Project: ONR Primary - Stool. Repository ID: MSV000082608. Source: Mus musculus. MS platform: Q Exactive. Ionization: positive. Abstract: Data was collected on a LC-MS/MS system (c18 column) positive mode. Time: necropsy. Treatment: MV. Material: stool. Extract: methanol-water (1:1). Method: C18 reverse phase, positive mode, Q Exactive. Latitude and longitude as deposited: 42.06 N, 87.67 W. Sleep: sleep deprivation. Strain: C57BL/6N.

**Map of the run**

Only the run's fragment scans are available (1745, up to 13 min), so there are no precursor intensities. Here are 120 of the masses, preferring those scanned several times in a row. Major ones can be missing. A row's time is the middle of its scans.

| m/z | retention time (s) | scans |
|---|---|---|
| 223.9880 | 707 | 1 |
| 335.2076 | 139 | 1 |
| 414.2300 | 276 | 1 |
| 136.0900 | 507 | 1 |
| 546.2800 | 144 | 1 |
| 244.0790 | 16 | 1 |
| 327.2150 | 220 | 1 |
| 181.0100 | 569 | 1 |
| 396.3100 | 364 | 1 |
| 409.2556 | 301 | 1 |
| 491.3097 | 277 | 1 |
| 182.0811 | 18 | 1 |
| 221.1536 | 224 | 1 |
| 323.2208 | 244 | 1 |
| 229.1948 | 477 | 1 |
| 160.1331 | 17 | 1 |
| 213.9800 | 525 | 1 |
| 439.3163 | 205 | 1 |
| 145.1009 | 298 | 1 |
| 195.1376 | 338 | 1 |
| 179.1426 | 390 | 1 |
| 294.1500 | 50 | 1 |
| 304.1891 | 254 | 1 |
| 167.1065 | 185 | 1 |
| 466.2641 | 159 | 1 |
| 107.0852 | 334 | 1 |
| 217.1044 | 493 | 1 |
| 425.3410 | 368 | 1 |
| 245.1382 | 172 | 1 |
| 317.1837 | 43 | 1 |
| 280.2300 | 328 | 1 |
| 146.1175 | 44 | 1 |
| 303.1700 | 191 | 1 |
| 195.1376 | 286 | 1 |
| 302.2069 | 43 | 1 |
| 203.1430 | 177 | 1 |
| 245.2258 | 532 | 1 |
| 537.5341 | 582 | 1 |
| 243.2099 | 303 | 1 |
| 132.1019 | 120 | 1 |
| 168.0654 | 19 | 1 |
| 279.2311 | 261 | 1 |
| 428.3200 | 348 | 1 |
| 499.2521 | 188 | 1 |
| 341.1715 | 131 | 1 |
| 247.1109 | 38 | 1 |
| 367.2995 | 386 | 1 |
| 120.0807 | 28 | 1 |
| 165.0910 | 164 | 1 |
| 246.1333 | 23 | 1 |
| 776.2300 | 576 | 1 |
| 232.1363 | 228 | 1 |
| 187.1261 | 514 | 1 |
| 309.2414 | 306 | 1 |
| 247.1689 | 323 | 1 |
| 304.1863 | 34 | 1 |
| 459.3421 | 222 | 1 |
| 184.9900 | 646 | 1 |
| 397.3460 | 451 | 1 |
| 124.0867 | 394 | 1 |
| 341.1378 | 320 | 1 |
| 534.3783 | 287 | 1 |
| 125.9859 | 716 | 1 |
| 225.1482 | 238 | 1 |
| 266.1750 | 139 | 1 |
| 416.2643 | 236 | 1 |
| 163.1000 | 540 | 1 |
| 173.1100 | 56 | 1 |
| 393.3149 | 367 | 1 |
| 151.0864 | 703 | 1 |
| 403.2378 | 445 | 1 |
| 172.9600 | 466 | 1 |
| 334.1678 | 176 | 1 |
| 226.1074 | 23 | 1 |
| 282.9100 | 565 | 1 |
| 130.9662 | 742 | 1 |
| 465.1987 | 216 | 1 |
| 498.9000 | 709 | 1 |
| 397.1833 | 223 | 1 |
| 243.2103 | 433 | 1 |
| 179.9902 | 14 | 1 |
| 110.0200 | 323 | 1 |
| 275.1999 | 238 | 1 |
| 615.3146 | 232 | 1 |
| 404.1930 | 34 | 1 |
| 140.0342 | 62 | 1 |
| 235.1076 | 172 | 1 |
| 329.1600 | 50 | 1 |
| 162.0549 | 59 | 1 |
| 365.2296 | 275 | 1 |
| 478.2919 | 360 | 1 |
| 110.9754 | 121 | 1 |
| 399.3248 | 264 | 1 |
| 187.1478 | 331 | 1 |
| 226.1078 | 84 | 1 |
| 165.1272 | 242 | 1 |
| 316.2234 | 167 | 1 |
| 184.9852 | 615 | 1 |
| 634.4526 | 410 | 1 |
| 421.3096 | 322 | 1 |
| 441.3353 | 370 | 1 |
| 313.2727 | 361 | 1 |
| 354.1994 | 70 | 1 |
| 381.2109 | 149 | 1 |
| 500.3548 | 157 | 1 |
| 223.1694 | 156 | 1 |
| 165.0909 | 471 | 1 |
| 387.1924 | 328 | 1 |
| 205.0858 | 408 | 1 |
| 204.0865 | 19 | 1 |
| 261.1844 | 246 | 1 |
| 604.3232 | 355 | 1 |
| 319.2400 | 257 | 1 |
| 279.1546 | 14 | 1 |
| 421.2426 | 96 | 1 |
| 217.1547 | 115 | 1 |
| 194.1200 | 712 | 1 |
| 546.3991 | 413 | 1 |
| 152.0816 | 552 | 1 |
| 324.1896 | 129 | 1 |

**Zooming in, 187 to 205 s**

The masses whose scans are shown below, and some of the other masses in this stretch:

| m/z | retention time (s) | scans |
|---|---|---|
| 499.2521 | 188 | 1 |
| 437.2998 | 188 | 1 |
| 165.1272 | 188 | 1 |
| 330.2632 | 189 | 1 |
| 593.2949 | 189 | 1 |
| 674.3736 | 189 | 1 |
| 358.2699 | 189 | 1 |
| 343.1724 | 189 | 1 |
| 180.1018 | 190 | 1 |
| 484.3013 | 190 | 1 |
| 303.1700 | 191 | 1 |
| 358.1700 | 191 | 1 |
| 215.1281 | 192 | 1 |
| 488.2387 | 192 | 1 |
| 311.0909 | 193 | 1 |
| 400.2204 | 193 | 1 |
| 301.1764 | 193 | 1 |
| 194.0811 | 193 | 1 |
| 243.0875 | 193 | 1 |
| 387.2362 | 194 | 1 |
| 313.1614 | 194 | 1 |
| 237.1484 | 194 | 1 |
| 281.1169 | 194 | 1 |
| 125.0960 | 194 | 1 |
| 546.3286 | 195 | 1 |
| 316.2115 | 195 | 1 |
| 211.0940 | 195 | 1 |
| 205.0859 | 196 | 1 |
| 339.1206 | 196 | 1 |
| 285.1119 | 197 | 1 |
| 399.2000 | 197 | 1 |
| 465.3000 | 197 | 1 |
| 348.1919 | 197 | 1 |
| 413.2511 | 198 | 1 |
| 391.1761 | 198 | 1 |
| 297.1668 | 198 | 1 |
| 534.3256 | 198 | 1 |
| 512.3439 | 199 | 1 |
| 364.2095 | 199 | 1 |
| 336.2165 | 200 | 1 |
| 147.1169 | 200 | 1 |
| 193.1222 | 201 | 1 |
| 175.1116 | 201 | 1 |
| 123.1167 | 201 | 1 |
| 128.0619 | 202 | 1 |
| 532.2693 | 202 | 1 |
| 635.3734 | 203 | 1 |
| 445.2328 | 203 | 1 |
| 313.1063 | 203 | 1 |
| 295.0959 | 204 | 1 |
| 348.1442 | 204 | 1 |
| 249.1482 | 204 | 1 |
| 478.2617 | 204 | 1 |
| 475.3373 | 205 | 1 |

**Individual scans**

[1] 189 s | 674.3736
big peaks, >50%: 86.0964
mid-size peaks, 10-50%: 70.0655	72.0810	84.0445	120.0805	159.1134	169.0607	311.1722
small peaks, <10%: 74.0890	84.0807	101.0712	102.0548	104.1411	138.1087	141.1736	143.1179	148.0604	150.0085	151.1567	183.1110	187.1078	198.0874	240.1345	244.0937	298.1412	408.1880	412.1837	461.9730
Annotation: C29H52N7O11+; most likely C29H51N7O11 as [M+H]+. No structure assigned. Class: Carboxylic acids and derivatives.
Peak formulas, by exact mass: 70.0655 = C4H8N+; 72.0810 = C4H10N+; 84.0445 = C4H6NO+; 84.0807 = C5H10N+; 86.0964 = C5H12N+; 101.0712 = C4H9N2O+; 102.0548 = C4H8NO2+; 120.0805 = C8H10N+; 143.1179 = C7H15N2O+; 148.0604 = C5H10NO4+; 159.1134 = C7H15N2O2+; 169.0607 = C7H9N2O3+; 187.1078 = C8H15N2O3+; 198.0874 = C8H12N3O3+; 240.1345 = C11H18N3O3+; 298.1412 = C14H16N7O+; 408.1880 = C18H26N5O6+

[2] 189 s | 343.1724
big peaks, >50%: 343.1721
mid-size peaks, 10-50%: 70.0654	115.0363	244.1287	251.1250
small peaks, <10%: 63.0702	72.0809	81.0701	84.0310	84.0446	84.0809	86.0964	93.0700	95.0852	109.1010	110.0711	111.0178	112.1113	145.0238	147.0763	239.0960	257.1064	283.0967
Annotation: By mass alone: 147.0763 C5H11N2O3+, 112.1113 C7H14N+, 110.0711 C5H8N3+, 109.1010 C8H13+, 95.0852 C7H11+, 93.0700 C7H9+, 86.0964 C5H12N+, 84.0809 C5H10N+, 84.0446 C4H6NO+, 81.0701 C6H9+, 72.0809 C4H10N+, 70.0654 C4H8N+. Commonly read as 110.0711 (histidine immonium), 86.0964 (leucine or isoleucine immonium), 84.0809 (lysine or pipecolate immonium), though other structures fit.

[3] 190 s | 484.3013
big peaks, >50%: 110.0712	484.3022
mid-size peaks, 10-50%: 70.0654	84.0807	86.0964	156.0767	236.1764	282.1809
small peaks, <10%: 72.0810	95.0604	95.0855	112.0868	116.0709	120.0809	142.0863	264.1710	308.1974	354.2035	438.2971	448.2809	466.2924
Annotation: Tentative composition C24H42N3O7+.
Peak formulas, by exact mass: 70.0654 = C4H8N+; 72.0810 = C4H10N+; 84.0807 = C5H10N+; 86.0964 = C5H12N+; 95.0604 = C5H7N2+; 95.0855 = C7H11+; 110.0712 = C5H8N3+; 112.0868 = C5H10N3+; 116.0709 = C5H10NO2+; 120.0809 = C8H10N+; 142.0863 = C7H12NO2+; 156.0767 = C6H10N3O2+; 236.1764 = C13H22N3O+; 264.1710 = C14H22N3O2+; 282.1809 = C14H24N3O3+; 308.1974 = C16H26N3O3+ loss of C8H16O4; 438.2971 = C23H40N3O5+ loss of CH2O2; 448.2809 = C24H38N3O5+ loss of 2 H2O; 466.2924 = C24H40N3O6+ loss of H2O; 484.3022 = precursor

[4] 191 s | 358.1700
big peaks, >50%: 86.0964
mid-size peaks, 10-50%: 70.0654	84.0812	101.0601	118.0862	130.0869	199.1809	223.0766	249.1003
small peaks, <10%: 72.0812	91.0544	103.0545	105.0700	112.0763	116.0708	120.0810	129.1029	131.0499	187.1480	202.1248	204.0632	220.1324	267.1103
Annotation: By mass alone: 120.0810 C8H10N+, 118.0862 C5H12NO2+, 116.0708 C5H10NO2+, 105.0700 C8H9+, 103.0545 C8H7+, 101.0601 C5H9O2+, 91.0544 C7H7+, 86.0964 C5H12N+, 84.0812 C5H10N+, 72.0812 C4H10N+, 70.0654 C4H8N+. Commonly read as 86.0964 (leucine or isoleucine immonium), 84.0812 (lysine or pipecolate immonium), 70.0654 (proline immonium), though other structures fit.

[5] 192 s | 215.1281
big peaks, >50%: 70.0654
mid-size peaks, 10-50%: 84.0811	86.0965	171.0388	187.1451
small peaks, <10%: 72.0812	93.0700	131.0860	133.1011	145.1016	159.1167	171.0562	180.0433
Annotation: Formula candidates: C12H15N4+ 0.09. By mass alone: 86.0965 C5H12N+, 84.0811 C5H10N+, 72.0812 C4H10N+, 70.0654 C4H8N+. Commonly read as 86.0965 (leucine or isoleucine immonium), 70.0654 (proline immonium), though other structures fit.

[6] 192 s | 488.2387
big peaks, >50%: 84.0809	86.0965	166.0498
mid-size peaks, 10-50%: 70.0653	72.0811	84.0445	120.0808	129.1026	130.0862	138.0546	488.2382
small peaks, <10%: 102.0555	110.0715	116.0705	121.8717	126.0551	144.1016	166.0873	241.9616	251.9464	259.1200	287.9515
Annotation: Formula candidates: C25H34N3O7+ 0.32. By mass alone: 138.0546 C7H8NO2+, 130.0862 C6H12NO2+, 129.1026 C6H13N2O+, 126.0551 C6H8NO2+, 120.0808 C8H10N+, 116.0705 C5H10NO2+, 102.0555 C4H8NO2+, 86.0965 C5H12N+, 84.0809 C5H10N+, 84.0445 C4H6NO+, 72.0811 C4H10N+, 70.0653 C4H8N+. Commonly read as 120.0808 (phenylalanine immonium), 86.0965 (leucine or isoleucine immonium), 84.0809 (lysine or pipecolate immonium), though other structures fit.

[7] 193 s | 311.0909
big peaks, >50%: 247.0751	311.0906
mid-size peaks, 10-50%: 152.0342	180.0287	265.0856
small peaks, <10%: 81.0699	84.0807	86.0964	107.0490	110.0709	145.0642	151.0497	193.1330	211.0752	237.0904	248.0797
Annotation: C18H15O5+; most likely C18H14O5 as [M+H]+. No structure assigned.
Peak formulas, by exact mass: 81.0699 = C6H9+; 107.0490 = C7H7O+; 145.0642 = C10H9O+ loss of C8H6O4; 211.0752 = C14H11O2+ loss of C4H4O3; 237.0904 = C16H13O2+ loss of C2H2O3; 247.0751 = C17H11O2+ loss of CH2O2 + H2O; 265.0856 = C17H13O3+ loss of CH2O2; 311.0906 = precursor

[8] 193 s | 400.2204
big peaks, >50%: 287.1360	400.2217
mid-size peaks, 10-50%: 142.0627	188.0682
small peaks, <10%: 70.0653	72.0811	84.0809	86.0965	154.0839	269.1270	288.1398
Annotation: C20H31N3NaO4+; most likely C20H31N3O4 as [M+Na]+. No structure assigned. This scan alone may not settle the call.
Peak formulas, by exact mass: 70.0653 = C4H8N+; 72.0811 = C4H10N+; 84.0809 = C5H10N+; 86.0965 = C5H12N+; 142.0627 = C8H9NNa+; 154.0839 = C6H13NNaO2+; 188.0682 = C9H11NNaO2+; 269.1270 = C14H18N2NaO2+ loss of C6H13NO2; 287.1360 = C14H20N2NaO3+ loss of C6H11NO; 400.2217 = precursor

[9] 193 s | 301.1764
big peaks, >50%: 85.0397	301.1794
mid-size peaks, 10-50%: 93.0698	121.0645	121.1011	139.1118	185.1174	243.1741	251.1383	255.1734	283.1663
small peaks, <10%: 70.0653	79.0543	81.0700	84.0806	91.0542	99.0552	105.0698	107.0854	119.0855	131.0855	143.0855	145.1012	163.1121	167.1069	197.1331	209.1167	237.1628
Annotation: Formula candidates: C14H25N2O5+ 0.72; C15H21N6O+ 0.20. Top candidate: [M+H]+ of C14H24N2O5. If C14H25N2O5+: fragment formulas: 283.1663 C14H23N2O4+, 251.1383 C13H19N2O3+, 209.1167 C12H17O3+, 185.1174 C10H17O3+, 167.1069 C10H15O2+, 163.1121 C11H15O+, 145.1012 C11H13+, 143.0855 C11H11+, 139.1118 C9H15O+, 131.0855 C10H11+, 121.1011 C9H13+, 121.0645 C8H9O+, 119.0855 C9H11+, 107.0854 C8H11+, 105.0698 C8H9+, 99.0552 C4H7N2O+, 93.0698 C7H9+, 91.0542 C7H7+, 85.0397 C3H5N2O+, 84.0806 C5H10N+, 81.0700 C6H9+, 79.0543 C6H7+, 70.0653 C4H8N+. Precursor loses H2O to 283.1663.

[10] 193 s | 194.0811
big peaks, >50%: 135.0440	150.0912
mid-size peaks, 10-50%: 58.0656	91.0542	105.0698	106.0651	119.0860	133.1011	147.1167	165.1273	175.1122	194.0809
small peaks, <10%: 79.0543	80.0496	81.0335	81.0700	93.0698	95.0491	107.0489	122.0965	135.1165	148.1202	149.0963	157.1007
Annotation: Tentative composition C10H12NO3+.
Peak formulas, by exact mass: 58.0656 = C3H8N+ loss of C7H4O3; 79.0543 = C6H7+ loss of C4H5NO3; 80.0496 = C5H6N+ loss of C5H6O3; 81.0335 = C5H5O+ loss of C5H7NO2; 81.0700 = C6H9+ loss of C4H3NO3; 91.0542 = C7H7+ loss of C3H5NO3; 93.0698 = C7H9+ loss of C3H3NO3; 95.0491 = C6H7O+ loss of C4H5NO2; 105.0698 = C8H9+ loss of C2H3NO3; 106.0651 = C7H8N+ loss of C3H4O3; 107.0489 = C7H7O+ loss of C3H5NO2; 119.0860 = C9H11+ loss of CHNO3; 122.0965 = C8H12N+ loss of C2O3; 135.0440 = C8H7O2+ loss of C2H5NO; 150.0912 = C9H12NO+ loss of CO2; 194.0809 = precursor

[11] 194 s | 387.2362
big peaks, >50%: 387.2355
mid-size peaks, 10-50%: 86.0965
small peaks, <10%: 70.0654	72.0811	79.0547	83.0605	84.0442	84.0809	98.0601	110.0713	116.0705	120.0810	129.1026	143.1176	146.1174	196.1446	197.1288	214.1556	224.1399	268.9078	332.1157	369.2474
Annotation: By mass alone: 146.1174 C7H16NO2+, 143.1176 C7H15N2O+, 129.1026 C6H13N2O+, 120.0810 C8H10N+, 116.0705 C5H10NO2+, 110.0713 C5H8N3+, 98.0601 C5H8NO+, 86.0965 C5H12N+, 84.0809 C5H10N+, 84.0442 C4H6NO+, 83.0605 C4H7N2+, 72.0811 C4H10N+, 70.0654 C4H8N+. Commonly read as 86.0965 (leucine or isoleucine immonium), 84.0809 (lysine or pipecolate immonium), 84.0442 (glutamate or glutamine fragment), though other structures fit.

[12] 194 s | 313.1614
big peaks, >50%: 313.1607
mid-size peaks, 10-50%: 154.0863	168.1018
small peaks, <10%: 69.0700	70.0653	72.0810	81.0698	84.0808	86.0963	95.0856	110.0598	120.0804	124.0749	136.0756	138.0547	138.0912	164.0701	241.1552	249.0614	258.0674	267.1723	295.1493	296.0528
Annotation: Formula candidates: C11H25N2O8+ 0.08. By mass alone: 138.0912 C8H12NO+, 138.0547 C7H8NO2+, 136.0756 C8H10NO+, 120.0804 C8H10N+, 110.0598 C6H8NO+, 95.0856 C7H11+, 86.0963 C5H12N+, 84.0808 C5H10N+, 81.0698 C6H9+, 72.0810 C4H10N+, 70.0653 C4H8N+, 69.0700 C5H9+. Commonly read as 136.0756 (tyrosine immonium), 120.0804 (phenylalanine immonium), 86.0963 (leucine or isoleucine immonium), though other structures fit.

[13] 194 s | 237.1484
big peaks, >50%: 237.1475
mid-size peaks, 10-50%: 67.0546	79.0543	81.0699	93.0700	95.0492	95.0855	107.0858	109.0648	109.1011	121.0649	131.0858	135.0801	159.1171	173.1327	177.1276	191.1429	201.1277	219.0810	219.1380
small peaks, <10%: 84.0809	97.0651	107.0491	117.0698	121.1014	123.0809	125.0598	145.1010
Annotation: Precursor loses H2O to 219.1380, 2 H2O to 201.1277, C2H4O2 to 177.1276, CH2O2 + H2O to 173.1327. By mass alone: 173.1327 C13H17+, 159.1171 C12H15+, 145.1010 C11H13+, 131.0858 C10H11+, 125.0598 C7H9O2+, 123.0809 C8H11O+, 121.1014 C9H13+, 121.0649 C8H9O+, 117.0698 C9H9+, 109.1011 C8H13+, 109.0648 C7H9O+, 107.0858 C8H11+, 107.0491 C7H7O+, 97.0651 C6H9O+, 95.0855 C7H11+, 95.0492 C6H7O+, 93.0700 C7H9+, 84.0809 C5H10N+, 81.0699 C6H9+, 79.0543 C6H7+, 67.0546 C5H7+. Commonly read as 84.0809 (lysine or pipecolate immonium), though other structures fit.

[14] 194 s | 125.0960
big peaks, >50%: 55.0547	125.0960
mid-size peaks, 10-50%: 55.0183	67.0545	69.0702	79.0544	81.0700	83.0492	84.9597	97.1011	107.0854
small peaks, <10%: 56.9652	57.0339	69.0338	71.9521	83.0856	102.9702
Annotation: C8H13O+; most likely C8H12O as [M+H]+. No structure assigned.
Peak formulas, by exact mass: 55.0183 = C3H3O+ loss of C5H10; 55.0547 = C4H7+ loss of C4H6O; 57.0339 = C3H5O+ loss of C5H8; 67.0545 = C5H7+ loss of C3H6O; 69.0338 = C4H5O+ loss of C4H8; 69.0702 = C5H9+ loss of C3H4O; 79.0544 = C6H7+ loss of C2H6O; 81.0700 = C6H9+ loss of C2H4O; 83.0492 = C5H7O+ loss of C3H6; 83.0856 = C6H11+ loss of C2H2O; 97.1011 = C7H13+ loss of CO; 107.0854 = C8H11+ loss of H2O; 125.0960 = precursor

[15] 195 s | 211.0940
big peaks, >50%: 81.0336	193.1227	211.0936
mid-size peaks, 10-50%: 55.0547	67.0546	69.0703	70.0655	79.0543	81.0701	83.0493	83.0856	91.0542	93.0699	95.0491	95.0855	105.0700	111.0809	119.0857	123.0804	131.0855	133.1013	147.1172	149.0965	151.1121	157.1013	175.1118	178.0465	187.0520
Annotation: By mass alone: 111.0809 C7H11O+, 95.0855 C7H11+, 83.0856 C6H11+, 83.0493 C5H7O+, 81.0701 C6H9+, 70.0655 C4H8N+, 69.0703 C5H9+, 67.0546 C5H7+, 55.0547 C4H7+.

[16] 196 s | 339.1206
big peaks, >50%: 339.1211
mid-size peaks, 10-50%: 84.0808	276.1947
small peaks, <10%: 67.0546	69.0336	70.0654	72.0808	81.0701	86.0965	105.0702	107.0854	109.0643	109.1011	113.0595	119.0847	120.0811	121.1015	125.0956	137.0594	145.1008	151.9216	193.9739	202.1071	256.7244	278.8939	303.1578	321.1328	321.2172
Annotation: By mass alone: 145.1008 C11H13+, 121.1015 C9H13+, 120.0811 C8H10N+, 119.0847 C9H11+, 113.0595 C6H9O2+, 109.1011 C8H13+, 107.0854 C8H11+, 105.0702 C8H9+, 86.0965 C5H12N+, 84.0808 C5H10N+, 81.0701 C6H9+, 72.0808 C4H10N+, 70.0654 C4H8N+, 69.0336 C4H5O+, 67.0546 C5H7+. Commonly read as 86.0965 (leucine or isoleucine immonium), 84.0808 (lysine or pipecolate immonium), 70.0654 (proline immonium), though other structures fit.

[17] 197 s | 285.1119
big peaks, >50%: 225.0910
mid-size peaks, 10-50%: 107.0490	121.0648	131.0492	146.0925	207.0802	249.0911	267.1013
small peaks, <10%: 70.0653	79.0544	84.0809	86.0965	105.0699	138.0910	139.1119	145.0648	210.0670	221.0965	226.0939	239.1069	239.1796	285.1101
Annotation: C17H17O4+; most likely C17H16O4 as [M+H]+. No structure assigned.
Peak formulas, by exact mass: 79.0544 = C6H7+; 105.0699 = C8H9+ loss of C9H8O4; 107.0490 = C7H7O+ loss of C10H10O3; 121.0648 = C8H9O+ loss of C9H8O3; 131.0492 = C9H7O+ loss of C8H10O3; 145.0648 = C10H9O+ loss of C7H8O3; 207.0802 = C15H11O+ loss of C2H6O3; 221.0965 = C16H13O+ loss of CH2O2 + H2O; 225.0910 = C15H13O2+ loss of C2H4O2; 239.1069 = C16H15O2+ loss of CH2O2; 249.0911 = C17H13O2+ loss of 2 H2O; 267.1013 = C17H15O3+ loss of H2O; 285.1101 = precursor

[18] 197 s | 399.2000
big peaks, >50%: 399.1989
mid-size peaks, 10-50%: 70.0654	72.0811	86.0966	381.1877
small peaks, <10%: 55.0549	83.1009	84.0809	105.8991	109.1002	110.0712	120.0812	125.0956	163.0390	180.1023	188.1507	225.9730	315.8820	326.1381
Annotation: Formula candidates: C19H28N4NaO4+ 0.10. By mass alone: 120.0812 C8H10N+, 110.0712 C5H8N3+, 86.0966 C5H12N+, 84.0809 C5H10N+, 72.0811 C4H10N+, 70.0654 C4H8N+, 55.0549 C4H7+. Commonly read as 120.0812 (phenylalanine immonium), 110.0712 (histidine immonium), 86.0966 (leucine or isoleucine immonium), though other structures fit.

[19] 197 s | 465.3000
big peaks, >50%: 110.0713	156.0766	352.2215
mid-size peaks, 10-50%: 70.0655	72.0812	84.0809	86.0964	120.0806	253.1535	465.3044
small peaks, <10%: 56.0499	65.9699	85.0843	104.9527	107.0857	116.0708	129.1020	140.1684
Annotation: By mass alone: 156.0766 C6H10N3O2+, 129.1020 C6H13N2O+, 120.0806 C8H10N+, 116.0708 C5H10NO2+, 110.0713 C5H8N3+, 107.0857 C8H11+, 86.0964 C5H12N+, 84.0809 C5H10N+, 72.0812 C4H10N+, 70.0655 C4H8N+, 56.0499 C3H6N+. Commonly read as 120.0806 (phenylalanine immonium), 110.0713 (histidine immonium), 86.0964 (leucine or isoleucine immonium), though other structures fit.

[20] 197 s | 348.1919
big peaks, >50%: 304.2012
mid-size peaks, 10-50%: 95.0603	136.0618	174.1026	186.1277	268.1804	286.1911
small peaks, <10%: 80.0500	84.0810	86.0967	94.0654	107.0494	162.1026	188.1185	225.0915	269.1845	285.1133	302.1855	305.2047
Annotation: Formula candidates: C18H26N3O4+ 0.47. By mass alone: 162.1026 C9H12N3+, 136.0618 C5H6N5+, 107.0494 C7H7O+, 95.0603 C5H7N2+, 94.0654 C6H8N+, 84.0810 C5H10N+, 80.0500 C5H6N+. Commonly read as 136.0618 (protonated adenine), though other structures fit.

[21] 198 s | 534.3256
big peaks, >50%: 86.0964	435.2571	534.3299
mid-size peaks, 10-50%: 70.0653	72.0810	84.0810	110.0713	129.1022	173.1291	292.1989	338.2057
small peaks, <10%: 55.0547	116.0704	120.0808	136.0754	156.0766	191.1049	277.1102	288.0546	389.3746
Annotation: By mass alone: 156.0766 C6H10N3O2+, 136.0754 C8H10NO+, 129.1022 C6H13N2O+, 120.0808 C8H10N+, 116.0704 C5H10NO2+, 110.0713 C5H8N3+, 86.0964 C5H12N+, 84.0810 C5H10N+, 72.0810 C4H10N+, 70.0653 C4H8N+, 55.0547 C4H7+. Commonly read as 110.0713 (histidine immonium), 86.0964 (leucine or isoleucine immonium), 84.0810 (lysine or pipecolate immonium), though other structures fit.

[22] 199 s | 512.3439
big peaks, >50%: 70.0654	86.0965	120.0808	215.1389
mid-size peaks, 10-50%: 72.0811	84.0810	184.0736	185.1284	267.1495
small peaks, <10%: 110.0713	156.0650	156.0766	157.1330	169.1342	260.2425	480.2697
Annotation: Tentative composition C25H46N5O6+.
Peak formulas, by exact mass: 70.0654 = C4H8N+; 72.0811 = C4H10N+; 84.0810 = C5H10N+; 86.0965 = C5H12N+; 110.0713 = C5H8N3+; 120.0808 = C8H10N+; 156.0650 = C7H10NO3+; 156.0766 = C6H10N3O2+; 157.1330 = C8H17N2O+; 169.1342 = C9H17N2O+; 185.1284 = C9H17N2O2+; 215.1389 = C10H19N2O3+; 267.1495 = C17H19N2O+

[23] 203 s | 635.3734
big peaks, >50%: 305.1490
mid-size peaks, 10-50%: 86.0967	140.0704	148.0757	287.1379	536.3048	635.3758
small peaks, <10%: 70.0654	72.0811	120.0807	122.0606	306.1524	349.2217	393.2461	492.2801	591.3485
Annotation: Tentatively CCC(C)C(NC(=O)C(N)C(C)O)C(=O)NC(CC(C)C)C(=O)NC(C)C(=O)N1CCCC1C(=O)NC(C(=O)O)C(C)C or a related isomer (C29H52N6O8, [M+Na]+). This ion alone may not settle the call.
Peak formulas, by exact mass: 70.0654 = C4H8N+; 72.0811 = C4H10N+; 86.0967 = C5H12N+; 120.0807 = C8H10N+; 122.0606 = C7H8NO+; 140.0704 = C7H10NO2+; 148.0757 = C9H10NO+; 287.1379 = C16H19N2O3+; 635.3758 = precursor

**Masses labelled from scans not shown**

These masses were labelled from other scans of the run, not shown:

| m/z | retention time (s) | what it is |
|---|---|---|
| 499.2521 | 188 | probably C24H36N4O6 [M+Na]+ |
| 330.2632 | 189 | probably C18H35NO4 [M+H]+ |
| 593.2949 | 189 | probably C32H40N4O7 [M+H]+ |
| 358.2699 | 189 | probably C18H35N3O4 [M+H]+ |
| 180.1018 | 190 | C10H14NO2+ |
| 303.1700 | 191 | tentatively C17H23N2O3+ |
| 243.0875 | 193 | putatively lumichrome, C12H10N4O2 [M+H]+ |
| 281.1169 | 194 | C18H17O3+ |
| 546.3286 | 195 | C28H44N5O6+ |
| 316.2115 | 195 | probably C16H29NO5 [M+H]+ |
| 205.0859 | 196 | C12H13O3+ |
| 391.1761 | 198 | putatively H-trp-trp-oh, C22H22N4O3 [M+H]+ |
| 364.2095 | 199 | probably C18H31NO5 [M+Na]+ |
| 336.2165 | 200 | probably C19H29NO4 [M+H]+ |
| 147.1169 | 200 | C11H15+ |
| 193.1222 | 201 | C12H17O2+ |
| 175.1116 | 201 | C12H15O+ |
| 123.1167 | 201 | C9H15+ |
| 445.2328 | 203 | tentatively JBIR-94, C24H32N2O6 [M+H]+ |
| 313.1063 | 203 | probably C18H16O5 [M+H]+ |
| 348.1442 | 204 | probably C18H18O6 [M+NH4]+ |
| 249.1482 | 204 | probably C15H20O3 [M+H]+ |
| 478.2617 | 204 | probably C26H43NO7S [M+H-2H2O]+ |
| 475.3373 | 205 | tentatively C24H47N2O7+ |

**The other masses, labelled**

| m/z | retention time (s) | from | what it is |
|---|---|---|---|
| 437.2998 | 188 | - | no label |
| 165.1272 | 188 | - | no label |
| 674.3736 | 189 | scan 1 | probably C29H51N7O11 [M+H]+ |
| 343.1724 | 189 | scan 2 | no label |
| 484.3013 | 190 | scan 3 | tentatively C24H42N3O7+ |
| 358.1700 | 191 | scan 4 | no label |
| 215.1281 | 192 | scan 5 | no label |
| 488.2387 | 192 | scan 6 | no label |
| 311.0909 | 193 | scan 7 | probably C18H14O5 [M+H]+ |
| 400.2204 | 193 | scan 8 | probably C20H31N3O4 [M+Na]+ |
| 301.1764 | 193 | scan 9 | no label |
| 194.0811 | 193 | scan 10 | tentatively C10H12NO3+ |
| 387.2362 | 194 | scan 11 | no label |
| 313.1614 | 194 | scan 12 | no label |
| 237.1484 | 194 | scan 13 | no label |
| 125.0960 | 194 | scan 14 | probably C8H12O [M+H]+ |
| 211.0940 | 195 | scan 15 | no label |
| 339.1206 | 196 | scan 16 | no label |
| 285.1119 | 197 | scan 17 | probably C17H16O4 [M+H]+ |
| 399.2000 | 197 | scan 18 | no label |
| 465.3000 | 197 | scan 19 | no label |
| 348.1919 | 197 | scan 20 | no label |
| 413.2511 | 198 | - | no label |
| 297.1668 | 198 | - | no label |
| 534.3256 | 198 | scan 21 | no label |
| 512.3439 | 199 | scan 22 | tentatively C25H46N5O6+ |
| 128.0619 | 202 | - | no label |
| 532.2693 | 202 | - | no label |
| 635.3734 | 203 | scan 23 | tentatively CCC(C)C(NC(=O)C(N)C(C)O)C(=O)NC(CC(C)C)C(=O)NC(C)C(=O)N1CCCC1C(=O)NC(C(=O)O)C(C)C or an isomer, C29H52N6O8 [M+Na]+ |
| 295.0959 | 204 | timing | probably [M+H-H2O]+ of the molecule that gives 313.1063 (C18H16O5) |

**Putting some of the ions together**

- At 203 s, 2 masses probably come from one molecule, C18H16O5: 313.1063 [M+H]+ and 295.0959 [M+H-H2O]+.